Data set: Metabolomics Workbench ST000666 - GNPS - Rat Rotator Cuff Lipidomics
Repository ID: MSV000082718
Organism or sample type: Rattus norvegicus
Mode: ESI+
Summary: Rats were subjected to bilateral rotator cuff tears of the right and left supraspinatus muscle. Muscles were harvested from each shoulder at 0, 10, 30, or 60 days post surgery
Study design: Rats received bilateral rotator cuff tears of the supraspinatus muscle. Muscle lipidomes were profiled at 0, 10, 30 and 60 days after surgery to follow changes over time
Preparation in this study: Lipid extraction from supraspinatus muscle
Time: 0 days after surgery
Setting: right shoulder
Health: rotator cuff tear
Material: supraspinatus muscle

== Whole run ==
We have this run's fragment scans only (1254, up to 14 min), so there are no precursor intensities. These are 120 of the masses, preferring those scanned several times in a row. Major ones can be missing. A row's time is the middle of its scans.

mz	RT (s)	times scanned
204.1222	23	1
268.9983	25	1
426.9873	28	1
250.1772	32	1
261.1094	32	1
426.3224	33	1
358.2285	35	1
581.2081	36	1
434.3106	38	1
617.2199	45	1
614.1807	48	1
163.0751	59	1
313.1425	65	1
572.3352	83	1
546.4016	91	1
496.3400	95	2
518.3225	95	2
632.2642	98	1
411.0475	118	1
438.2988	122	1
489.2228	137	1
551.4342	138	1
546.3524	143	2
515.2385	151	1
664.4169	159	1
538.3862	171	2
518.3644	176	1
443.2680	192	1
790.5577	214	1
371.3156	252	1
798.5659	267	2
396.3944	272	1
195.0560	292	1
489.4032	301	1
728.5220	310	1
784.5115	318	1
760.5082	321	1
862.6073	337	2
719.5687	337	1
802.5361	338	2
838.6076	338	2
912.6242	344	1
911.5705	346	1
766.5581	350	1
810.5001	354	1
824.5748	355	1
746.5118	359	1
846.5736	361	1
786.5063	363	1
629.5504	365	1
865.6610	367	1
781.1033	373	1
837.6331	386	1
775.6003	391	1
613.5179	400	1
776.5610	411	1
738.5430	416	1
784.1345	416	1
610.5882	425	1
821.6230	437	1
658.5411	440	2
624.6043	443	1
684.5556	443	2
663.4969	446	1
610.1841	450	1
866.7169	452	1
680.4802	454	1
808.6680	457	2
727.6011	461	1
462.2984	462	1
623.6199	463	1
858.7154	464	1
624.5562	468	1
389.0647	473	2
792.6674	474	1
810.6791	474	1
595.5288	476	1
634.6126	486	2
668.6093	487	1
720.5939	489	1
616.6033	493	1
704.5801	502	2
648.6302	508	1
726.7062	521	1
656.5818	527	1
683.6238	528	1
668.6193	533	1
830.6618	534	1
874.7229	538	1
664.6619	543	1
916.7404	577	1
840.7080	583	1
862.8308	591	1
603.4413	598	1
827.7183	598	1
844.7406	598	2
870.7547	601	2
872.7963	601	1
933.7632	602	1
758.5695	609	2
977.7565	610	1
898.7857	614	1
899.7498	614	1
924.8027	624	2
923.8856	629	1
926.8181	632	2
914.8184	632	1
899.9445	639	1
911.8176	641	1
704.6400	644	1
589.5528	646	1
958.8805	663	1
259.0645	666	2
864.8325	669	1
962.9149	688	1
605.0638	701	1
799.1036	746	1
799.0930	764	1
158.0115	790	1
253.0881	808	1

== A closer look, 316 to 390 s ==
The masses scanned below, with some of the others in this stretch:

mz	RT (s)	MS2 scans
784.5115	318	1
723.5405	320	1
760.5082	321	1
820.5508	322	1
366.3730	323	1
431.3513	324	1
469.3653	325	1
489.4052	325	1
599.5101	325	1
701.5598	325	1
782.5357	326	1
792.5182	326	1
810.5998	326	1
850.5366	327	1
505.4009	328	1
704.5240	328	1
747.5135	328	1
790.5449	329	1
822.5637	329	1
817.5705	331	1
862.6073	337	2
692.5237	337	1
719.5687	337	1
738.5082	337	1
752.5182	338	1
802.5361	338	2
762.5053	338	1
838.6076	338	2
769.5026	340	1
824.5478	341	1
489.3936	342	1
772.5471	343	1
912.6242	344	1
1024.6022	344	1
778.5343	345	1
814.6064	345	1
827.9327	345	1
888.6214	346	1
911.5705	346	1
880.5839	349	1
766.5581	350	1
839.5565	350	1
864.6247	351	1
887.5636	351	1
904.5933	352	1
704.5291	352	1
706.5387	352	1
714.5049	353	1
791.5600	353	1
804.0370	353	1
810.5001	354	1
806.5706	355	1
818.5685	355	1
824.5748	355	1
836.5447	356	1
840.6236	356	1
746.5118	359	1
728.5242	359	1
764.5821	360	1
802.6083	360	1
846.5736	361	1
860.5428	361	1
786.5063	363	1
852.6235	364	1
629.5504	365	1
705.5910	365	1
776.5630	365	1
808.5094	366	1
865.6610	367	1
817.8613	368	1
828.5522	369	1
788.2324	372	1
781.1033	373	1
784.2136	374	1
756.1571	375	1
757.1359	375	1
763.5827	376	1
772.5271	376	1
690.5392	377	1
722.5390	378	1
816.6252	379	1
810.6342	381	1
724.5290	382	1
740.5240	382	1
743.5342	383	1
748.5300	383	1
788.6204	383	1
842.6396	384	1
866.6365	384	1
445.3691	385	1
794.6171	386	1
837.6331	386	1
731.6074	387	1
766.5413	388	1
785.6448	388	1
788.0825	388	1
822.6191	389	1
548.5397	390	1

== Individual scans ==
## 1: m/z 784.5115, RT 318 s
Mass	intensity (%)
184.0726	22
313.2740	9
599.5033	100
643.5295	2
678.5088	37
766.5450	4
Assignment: Fragments are those of a phosphatidylserine. Mass fits PS 36:4, C42H74NO10P, as [M+H]+.
Peak formulas, by exact mass: 313.2740 = C19H37O3+ | 599.5033 = C39H67O4+

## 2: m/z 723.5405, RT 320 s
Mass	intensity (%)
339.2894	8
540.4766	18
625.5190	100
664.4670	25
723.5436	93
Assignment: Ion C39H77N2NaO6P+, likely [M+Na]+ of C39H77N2O6P; structure open. Estimated probability 0.96. Likely class: Sphingolipids.
Peak formulas, by exact mass: 664.4670 = C36H68NNaO6P+ | 723.5436 = C39H77N2NaO6P+ (precursor)

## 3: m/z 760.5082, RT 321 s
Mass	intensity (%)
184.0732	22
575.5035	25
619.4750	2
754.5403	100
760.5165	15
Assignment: Composition C40H75NO10P+; not identified further.

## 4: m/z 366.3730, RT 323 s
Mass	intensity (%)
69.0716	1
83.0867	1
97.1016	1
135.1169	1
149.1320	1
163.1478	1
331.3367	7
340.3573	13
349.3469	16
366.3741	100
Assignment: Tentatively the lipid FA 24:1 amide (C24H47NO, [M+H]+). Estimated probability 0.60.
Peak formulas, by exact mass: 97.1016 = C7H13+ | 135.1169 = C10H15+ | 149.1320 = C11H17+ | 163.1478 = C12H19+ | 331.3367 = C24H43+ | 340.3573 = C22H46NO+ | 349.3469 = C24H45O+ | 366.3741 = C24H48NO+ (precursor)

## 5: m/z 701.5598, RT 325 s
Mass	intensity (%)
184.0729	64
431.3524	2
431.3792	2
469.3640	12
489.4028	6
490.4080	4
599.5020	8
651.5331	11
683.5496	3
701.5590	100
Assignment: SM 34:2;O2, C39H77N2O6P, [M+H]+; sphingomyelin by its class-specific fragments.
Peak formulas, by exact mass: 184.0729 = C5H15NO4P+ | 683.5496 = C39H76N2O5P+ | 701.5590 = C39H78N2O6P+ (precursor)

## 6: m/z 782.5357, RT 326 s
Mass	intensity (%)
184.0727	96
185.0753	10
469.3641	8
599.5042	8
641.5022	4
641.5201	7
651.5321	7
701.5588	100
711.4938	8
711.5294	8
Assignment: Tentative composition C43H77NO9P+. Estimated probability 0.73. Likely class: Glycerophospholipids.
Peak formulas, by exact mass: 184.0727 = C5H15NO4P+ | 599.5042 = C39H67O4+ | 711.4938 = C40H72O8P+ | 711.5294 = C41H76O7P+

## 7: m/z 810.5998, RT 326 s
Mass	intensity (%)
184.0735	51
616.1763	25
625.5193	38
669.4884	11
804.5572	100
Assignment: Lipid: PC 38:4 (C46H84NO8P, [M+H]+).
Peak formulas, by exact mass: 184.0735 = C5H15NO4P+ | 669.4884 = C38H70O7P+

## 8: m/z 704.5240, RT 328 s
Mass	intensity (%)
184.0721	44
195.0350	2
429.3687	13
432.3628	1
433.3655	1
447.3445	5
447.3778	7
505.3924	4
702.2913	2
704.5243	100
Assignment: PC 30:1, C38H74NO8P, [M+H]+; phosphatidylcholine by its class-specific fragments.
Peak formulas, by exact mass: 184.0721 = C5H15NO4P+ | 704.5243 = C38H75NO8P+ (precursor)

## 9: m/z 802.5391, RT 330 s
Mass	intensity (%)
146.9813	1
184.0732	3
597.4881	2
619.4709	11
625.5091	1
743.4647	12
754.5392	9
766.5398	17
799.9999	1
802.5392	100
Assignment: Tentative composition C46H77NO8P+. Estimated probability 0.81. Likely class: Glycerophospholipids.
Peak formulas, by exact mass: 184.0732 = C5H15NO4P+ | 743.4647 = C43H68O8P+ | 802.5392 = C46H77NO8P+ (precursor)

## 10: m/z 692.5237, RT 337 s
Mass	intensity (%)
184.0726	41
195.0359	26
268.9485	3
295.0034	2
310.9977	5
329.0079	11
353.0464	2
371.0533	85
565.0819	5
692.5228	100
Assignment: Tentative composition C37H75NO8P+.

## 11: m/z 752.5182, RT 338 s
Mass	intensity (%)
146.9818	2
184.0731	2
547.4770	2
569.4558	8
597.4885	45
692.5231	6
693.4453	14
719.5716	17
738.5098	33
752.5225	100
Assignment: Likely the lipid PC 34:5 (C42H74NO8P, [M+H]+). Estimated probability 0.79.
Peak formulas, by exact mass: 184.0731 = C5H15NO4P+ | 693.4453 = C39H66O8P+ | 738.5098 = C41H73NO8P+ | 752.5225 = C42H75NO8P+ (precursor)

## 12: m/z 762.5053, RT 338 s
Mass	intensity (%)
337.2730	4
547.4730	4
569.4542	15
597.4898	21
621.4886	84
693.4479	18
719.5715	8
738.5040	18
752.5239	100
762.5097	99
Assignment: Fragments are those of a phosphatidylethanolamine. Mass fits PE 38:7, C43H72NO8P, as [M+H]+.
Peak formulas, by exact mass: 621.4886 = C41H65O4+ | 693.4479 = C39H66O8P+ | 762.5097 = C43H73NO8P+ (precursor)

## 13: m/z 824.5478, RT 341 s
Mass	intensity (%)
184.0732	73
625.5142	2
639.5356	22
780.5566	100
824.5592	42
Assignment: [M+H]+ of PS 39:5, C45H78NO10P. Estimated probability 0.96.
Peak formulas, by exact mass: 184.0732 = C5H15NO4P+ | 780.5566 = C44H79NO8P+

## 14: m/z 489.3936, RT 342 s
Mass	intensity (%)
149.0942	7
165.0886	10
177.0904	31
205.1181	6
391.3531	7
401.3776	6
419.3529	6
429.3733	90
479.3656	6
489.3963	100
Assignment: Composition C31H53O4+; not identified further. Estimated probability 0.98.
Peak formulas, by exact mass: 177.0904 = C11H13O2+ | 401.3776 = C28H49O+ | 419.3529 = C27H47O3+ | 429.3733 = C29H49O2+ | 489.3963 = C31H53O4+ (precursor)

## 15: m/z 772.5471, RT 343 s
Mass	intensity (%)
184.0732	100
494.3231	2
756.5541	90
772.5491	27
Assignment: Likely the lipid PC 34:3;O (C42H78NO9P, [M+H]+). Estimated probability 0.78.
Peak formulas, by exact mass: 184.0732 = C5H15NO4P+ | 772.5491 = C42H79NO9P+ (precursor)

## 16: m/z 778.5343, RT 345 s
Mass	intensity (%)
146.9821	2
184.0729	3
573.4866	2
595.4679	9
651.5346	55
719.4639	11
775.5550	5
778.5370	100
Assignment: Likely the lipid PC 34:3 (C42H78NO8P, [M+Na]+). Estimated probability 0.72.
Peak formulas, by exact mass: 719.4639 = C39H69NaO8P+ | 778.5370 = C42H78NNaO8P+ (precursor)

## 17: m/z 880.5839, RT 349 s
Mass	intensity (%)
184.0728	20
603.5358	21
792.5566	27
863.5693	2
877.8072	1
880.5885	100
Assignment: PC 44:11, C52H82NO8P, [M+H]+; phosphatidylcholine by its class-specific fragments.
Peak formulas, by exact mass: 184.0728 = C5H15NO4P+ | 603.5358 = C39H71O4+ | 880.5885 = C52H83NO8P+ (precursor)

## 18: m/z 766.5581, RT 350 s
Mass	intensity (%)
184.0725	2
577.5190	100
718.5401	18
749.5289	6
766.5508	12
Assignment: Fragments are those of a phosphatidylglycerol (or its isomer BMP). Mass fits PG 34:1, C40H77O10P, as [M+NH4]+.
Peak formulas, by exact mass: 577.5190 = C37H69O4+ | 718.5401 = C39H77NO8P+ | 749.5289 = C40H78O10P+ | 766.5508 = C40H81NO10P+ (precursor)

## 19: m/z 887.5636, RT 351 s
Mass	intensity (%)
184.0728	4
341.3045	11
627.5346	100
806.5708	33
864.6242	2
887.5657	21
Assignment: Tentatively the lipid PI 38:4 (C47H83O13P, [M+H]+). A better scan would help confirm this. Estimated probability 0.55.
Peak formulas, by exact mass: 341.3045 = C21H41O3+ | 627.5346 = C41H71O4+ | 887.5657 = C47H84O13P+ (precursor)

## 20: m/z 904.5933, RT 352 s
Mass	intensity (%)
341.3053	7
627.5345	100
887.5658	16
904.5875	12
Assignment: Elutes with scan 19, and the two masses fit one molecule, C47H83O13P, as [M+H]+ there and [M+NH4]+ here. So this ion is probably C47H87NO13P+.
Peak formulas, by exact mass: 341.3053 = C21H41O3+ | 627.5345 = C41H71O4+ | 887.5658 = C47H84O13P+ | 904.5875 = C47H87NO13P+ (precursor)

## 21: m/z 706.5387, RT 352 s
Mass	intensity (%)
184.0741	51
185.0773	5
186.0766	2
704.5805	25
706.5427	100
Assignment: Fragments are those of a phosphatidylcholine. Mass fits PC 30:0, C38H76NO8P, as [M+H]+. Only the total of carbons and double bonds is known.
Peak formulas, by exact mass: 184.0741 = C5H15NO4P+ | 706.5427 = C38H77NO8P+ (precursor)

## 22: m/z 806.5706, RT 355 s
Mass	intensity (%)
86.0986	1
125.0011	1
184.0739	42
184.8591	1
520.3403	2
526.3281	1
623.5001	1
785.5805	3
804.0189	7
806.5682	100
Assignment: phosphatidylcholine; PC 38:6; C46H80NO8P; [M+H]+.
Peak formulas, by exact mass: 184.0739 = C5H15NO4P+ | 520.3403 = C26H51NO7P+ | 806.5682 = C46H81NO8P+ (precursor)

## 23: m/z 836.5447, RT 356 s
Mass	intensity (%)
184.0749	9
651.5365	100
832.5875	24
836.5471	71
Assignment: PS 40:6, C46H78NO10P, [M+H]+; phosphatidylserine by its class-specific fragments. Only the total of carbons and double bonds is known.

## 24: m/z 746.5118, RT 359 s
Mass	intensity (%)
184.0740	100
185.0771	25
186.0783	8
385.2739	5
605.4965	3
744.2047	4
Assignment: Formula only (level 4): ion C43H73NO7P+; adduct uncertain.
Peak formulas, by exact mass: 184.0740 = C5H15NO4P+ | 385.2739 = C25H37O3+

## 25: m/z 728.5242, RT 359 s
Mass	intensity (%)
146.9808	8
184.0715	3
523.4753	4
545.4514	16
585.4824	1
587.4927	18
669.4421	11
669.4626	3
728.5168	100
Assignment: Ion C38H76NNaO8P+, likely [M+Na]+ of C38H76NO8P; structure open. Estimated probability 0.70. Likely class: Glycerophospholipids.
Peak formulas, by exact mass: 146.9808 = C2H5NaO4P+ | 669.4421 = C35H67NaO8P+ | 728.5168 = C38H76NNaO8P+ (precursor)

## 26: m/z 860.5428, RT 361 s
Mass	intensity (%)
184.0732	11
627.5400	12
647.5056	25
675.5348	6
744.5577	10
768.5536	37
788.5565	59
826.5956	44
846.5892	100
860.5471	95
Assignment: Composition C46H80NNaO10P+; not identified further. This ion alone may not settle the call.

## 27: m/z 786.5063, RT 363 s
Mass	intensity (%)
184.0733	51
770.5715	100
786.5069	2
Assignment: Tentative composition C45H73NO8P+. A better scan would help confirm this. Much of the strong signal is not assigned to this ion.

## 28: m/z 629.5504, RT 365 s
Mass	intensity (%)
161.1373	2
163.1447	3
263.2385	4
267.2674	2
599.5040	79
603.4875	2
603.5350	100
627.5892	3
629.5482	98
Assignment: Tentative composition C41H73O4+. Estimated probability 0.72.
Peak formulas, by exact mass: 599.5040 = C39H67O4+ | 603.5350 = C39H71O4+ | 629.5482 = C41H73O4+ (precursor)

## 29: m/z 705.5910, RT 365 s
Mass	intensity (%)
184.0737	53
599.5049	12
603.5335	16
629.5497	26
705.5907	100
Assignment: Level 3: SM 34:0;O2 | C39H81N2O6P | [M+H]+.
Peak formulas, by exact mass: 184.0737 = C5H15NO4P+ | 705.5907 = C39H82N2O6P+ (precursor)

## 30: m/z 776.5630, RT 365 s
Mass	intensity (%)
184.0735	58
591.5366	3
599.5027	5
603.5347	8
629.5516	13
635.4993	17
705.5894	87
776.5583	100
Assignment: Formula only (level 4): ion C45H79NO7P+; adduct uncertain.
Peak formulas, by exact mass: 184.0735 = C5H15NO4P+ | 599.5027 = C39H67O4+ | 603.5347 = C39H71O4+ | 629.5516 = C41H73O4+ | 776.5583 = C45H79NO7P+ (precursor)

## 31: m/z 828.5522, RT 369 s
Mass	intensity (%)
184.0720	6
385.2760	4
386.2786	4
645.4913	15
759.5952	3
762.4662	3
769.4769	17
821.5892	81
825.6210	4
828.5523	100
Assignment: Tentative composition C46H80NNaO8P+. This spectrum alone may not be enough to confirm it.

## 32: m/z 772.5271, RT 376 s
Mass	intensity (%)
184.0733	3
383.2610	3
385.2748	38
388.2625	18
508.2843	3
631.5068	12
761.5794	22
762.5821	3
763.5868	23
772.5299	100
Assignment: Composition C45H75NO7P+; not identified further. Estimated probability 0.98. Likely class: Glycerophospholipids.
Peak formulas, by exact mass: 184.0733 = C5H15NO4P+ | 385.2748 = C25H37O3+ | 508.2843 = C27H43NO6P+ | 631.5068 = C43H67O3+ | 772.5299 = C45H75NO7P+ (precursor)

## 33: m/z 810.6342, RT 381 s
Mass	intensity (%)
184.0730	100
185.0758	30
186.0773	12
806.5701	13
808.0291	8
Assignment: The ion is best explained as C47H89NO7P+.
Peak formulas, by exact mass: 184.0730 = C5H15NO4P+

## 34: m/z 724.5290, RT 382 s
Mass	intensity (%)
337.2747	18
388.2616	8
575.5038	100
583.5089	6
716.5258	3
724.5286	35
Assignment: Tentative composition C41H75NO7P+. Estimated probability 0.81. Likely class: Glycerophospholipids.
Peak formulas, by exact mass: 337.2747 = C21H37O3+ | 575.5038 = C37H67O4+ | 583.5089 = C39H67O3+ | 724.5286 = C41H75NO7P+ (precursor)

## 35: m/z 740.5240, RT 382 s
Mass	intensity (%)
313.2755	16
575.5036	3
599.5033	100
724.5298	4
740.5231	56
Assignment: PE 36:4, C41H74NO8P, [M+H]+; phosphatidylethanolamine by its class-specific fragments.
Peak formulas, by exact mass: 599.5033 = C39H67O4+ | 740.5231 = C41H75NO8P+ (precursor)

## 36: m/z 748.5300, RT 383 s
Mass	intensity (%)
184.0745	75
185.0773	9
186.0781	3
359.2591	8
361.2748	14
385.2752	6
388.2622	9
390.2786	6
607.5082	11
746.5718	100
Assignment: Tentative composition C43H75NO7P+. Estimated probability 0.86. Likely class: Glycerophospholipids.
Peak formulas, by exact mass: 359.2591 = C23H35O3+ | 361.2748 = C23H37O3+ | 385.2752 = C25H37O3+ | 607.5082 = C41H67O3+

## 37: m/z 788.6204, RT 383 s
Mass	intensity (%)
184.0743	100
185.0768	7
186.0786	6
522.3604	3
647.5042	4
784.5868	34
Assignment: Lipid: PC 36:1 (C44H86NO8P, [M+H]+).
Peak formulas, by exact mass: 647.5042 = C36H72O7P+

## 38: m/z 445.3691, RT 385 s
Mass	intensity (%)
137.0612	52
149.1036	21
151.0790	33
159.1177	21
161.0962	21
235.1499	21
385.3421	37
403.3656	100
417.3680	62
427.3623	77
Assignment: Fragments with one fitting formula: 159.1177 C12H15+.

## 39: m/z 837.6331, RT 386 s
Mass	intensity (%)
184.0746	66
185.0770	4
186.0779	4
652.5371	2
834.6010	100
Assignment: Tentative composition C44H90N2O10P+.

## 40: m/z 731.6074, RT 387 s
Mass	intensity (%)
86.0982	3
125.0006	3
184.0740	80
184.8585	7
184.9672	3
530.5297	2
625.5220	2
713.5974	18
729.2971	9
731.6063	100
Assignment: Level 3: SM 36:1;O2 | C41H83N2O6P | [M+H]+.
Peak formulas, by exact mass: 184.0740 = C5H15NO4P+ | 713.5974 = C41H82N2O5P+ | 731.6063 = C41H84N2O6P+ (precursor)

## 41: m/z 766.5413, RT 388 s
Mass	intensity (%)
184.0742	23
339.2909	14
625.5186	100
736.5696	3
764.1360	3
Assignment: Composition C43H77NO8P+; not identified further. Estimated probability 1.00. Likely class: Glycerophospholipids.
Peak formulas, by exact mass: 184.0742 = C5H15NO4P+ | 339.2909 = C21H39O3+ | 625.5186 = C41H69O4+

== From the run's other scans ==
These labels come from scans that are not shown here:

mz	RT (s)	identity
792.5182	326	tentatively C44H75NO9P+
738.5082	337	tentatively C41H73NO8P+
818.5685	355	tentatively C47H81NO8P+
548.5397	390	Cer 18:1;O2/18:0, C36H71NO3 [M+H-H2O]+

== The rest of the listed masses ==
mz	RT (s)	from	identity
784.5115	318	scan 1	PS 36:4, C42H74NO10P [M+H]+
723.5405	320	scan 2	probably C39H77N2O6P [M+Na]+
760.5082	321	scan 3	probably C40H75NO10P+
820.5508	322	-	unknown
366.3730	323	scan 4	tentatively FA 24:1 amide, C24H47NO [M+H]+, usually a lab contaminant
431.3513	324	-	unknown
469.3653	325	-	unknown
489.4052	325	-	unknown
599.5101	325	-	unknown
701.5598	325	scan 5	SM 34:2;O2, C39H77N2O6P [M+H]+
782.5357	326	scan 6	tentatively C43H77NO9P+
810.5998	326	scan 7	PC 38:4, C46H84NO8P [M+H]+
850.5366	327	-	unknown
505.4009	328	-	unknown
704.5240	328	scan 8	PC 30:1, C38H74NO8P [M+H]+
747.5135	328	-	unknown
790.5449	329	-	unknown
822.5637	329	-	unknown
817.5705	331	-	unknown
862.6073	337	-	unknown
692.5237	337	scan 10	tentatively C37H75NO8P+
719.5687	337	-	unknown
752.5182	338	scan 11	likely PC 34:5, C42H74NO8P [M+H]+
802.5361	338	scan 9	tentatively C46H77NO8P+
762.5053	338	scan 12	PE 38:7, C43H72NO8P [M+H]+
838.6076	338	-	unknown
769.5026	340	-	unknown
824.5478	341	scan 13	PS 39:5, C45H78NO10P [M+H]+
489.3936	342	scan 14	C31H53O4+
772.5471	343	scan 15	likely PC 34:3;O, C42H78NO9P [M+H]+
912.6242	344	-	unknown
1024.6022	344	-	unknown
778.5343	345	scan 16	likely PC 34:3, C42H78NO8P [M+Na]+
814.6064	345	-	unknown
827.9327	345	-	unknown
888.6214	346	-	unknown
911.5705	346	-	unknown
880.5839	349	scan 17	PC 44:11, C52H82NO8P [M+H]+
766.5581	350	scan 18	PG 34:1 or its isomer BMP, C40H77O10P [M+NH4]+
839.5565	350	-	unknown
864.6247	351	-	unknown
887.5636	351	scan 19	tentatively PI 38:4, C47H83O13P [M+H]+
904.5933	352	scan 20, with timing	probably [M+NH4]+ of the molecule that gives 887.5636 (tentatively PI 38:4)
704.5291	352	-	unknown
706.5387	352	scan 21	PC 30:0, C38H76NO8P [M+H]+
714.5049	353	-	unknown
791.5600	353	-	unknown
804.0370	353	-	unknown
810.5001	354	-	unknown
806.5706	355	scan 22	PC 38:6, C46H80NO8P [M+H]+
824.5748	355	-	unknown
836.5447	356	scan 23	PS 40:6, C46H78NO10P [M+H]+
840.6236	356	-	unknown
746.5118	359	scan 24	C43H73NO7P+
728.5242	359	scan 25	probably C38H76NO8P [M+Na]+
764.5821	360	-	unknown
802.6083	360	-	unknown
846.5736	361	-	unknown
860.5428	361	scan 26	probably C46H80NNaO10P+
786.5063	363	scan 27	tentatively C45H73NO8P+ (the spectrum may be mixed)
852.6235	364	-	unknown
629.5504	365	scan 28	tentatively C41H73O4+
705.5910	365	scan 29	SM 34:0;O2, C39H81N2O6P [M+H]+
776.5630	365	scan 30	C45H79NO7P+
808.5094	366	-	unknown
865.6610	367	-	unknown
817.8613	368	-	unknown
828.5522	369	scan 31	tentatively C46H80NNaO8P+
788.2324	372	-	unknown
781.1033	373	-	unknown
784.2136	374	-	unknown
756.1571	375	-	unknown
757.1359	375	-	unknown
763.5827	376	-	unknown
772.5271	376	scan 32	C45H75NO7P+
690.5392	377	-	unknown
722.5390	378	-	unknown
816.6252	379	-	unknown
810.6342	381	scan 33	C47H89NO7P+
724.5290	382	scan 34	tentatively C41H75NO7P+
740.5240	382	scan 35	PE 36:4, C41H74NO8P [M+H]+
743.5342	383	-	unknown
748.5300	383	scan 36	tentatively C43H75NO7P+
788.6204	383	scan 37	PC 36:1, C44H86NO8P [M+H]+
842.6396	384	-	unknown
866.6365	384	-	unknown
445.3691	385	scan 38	unknown
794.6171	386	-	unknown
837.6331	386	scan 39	tentatively C44H90N2O10P+
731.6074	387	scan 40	SM 36:1;O2, C41H83N2O6P [M+H]+
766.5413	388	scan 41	C43H77NO8P+
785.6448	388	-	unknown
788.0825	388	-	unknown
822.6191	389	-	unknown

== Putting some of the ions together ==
- At 351 s, 2 masses probably come from one molecule, tentatively PI 38:4 (C47H83O13P): 887.5636 [M+H]+ and 904.5933 [M+NH4]+.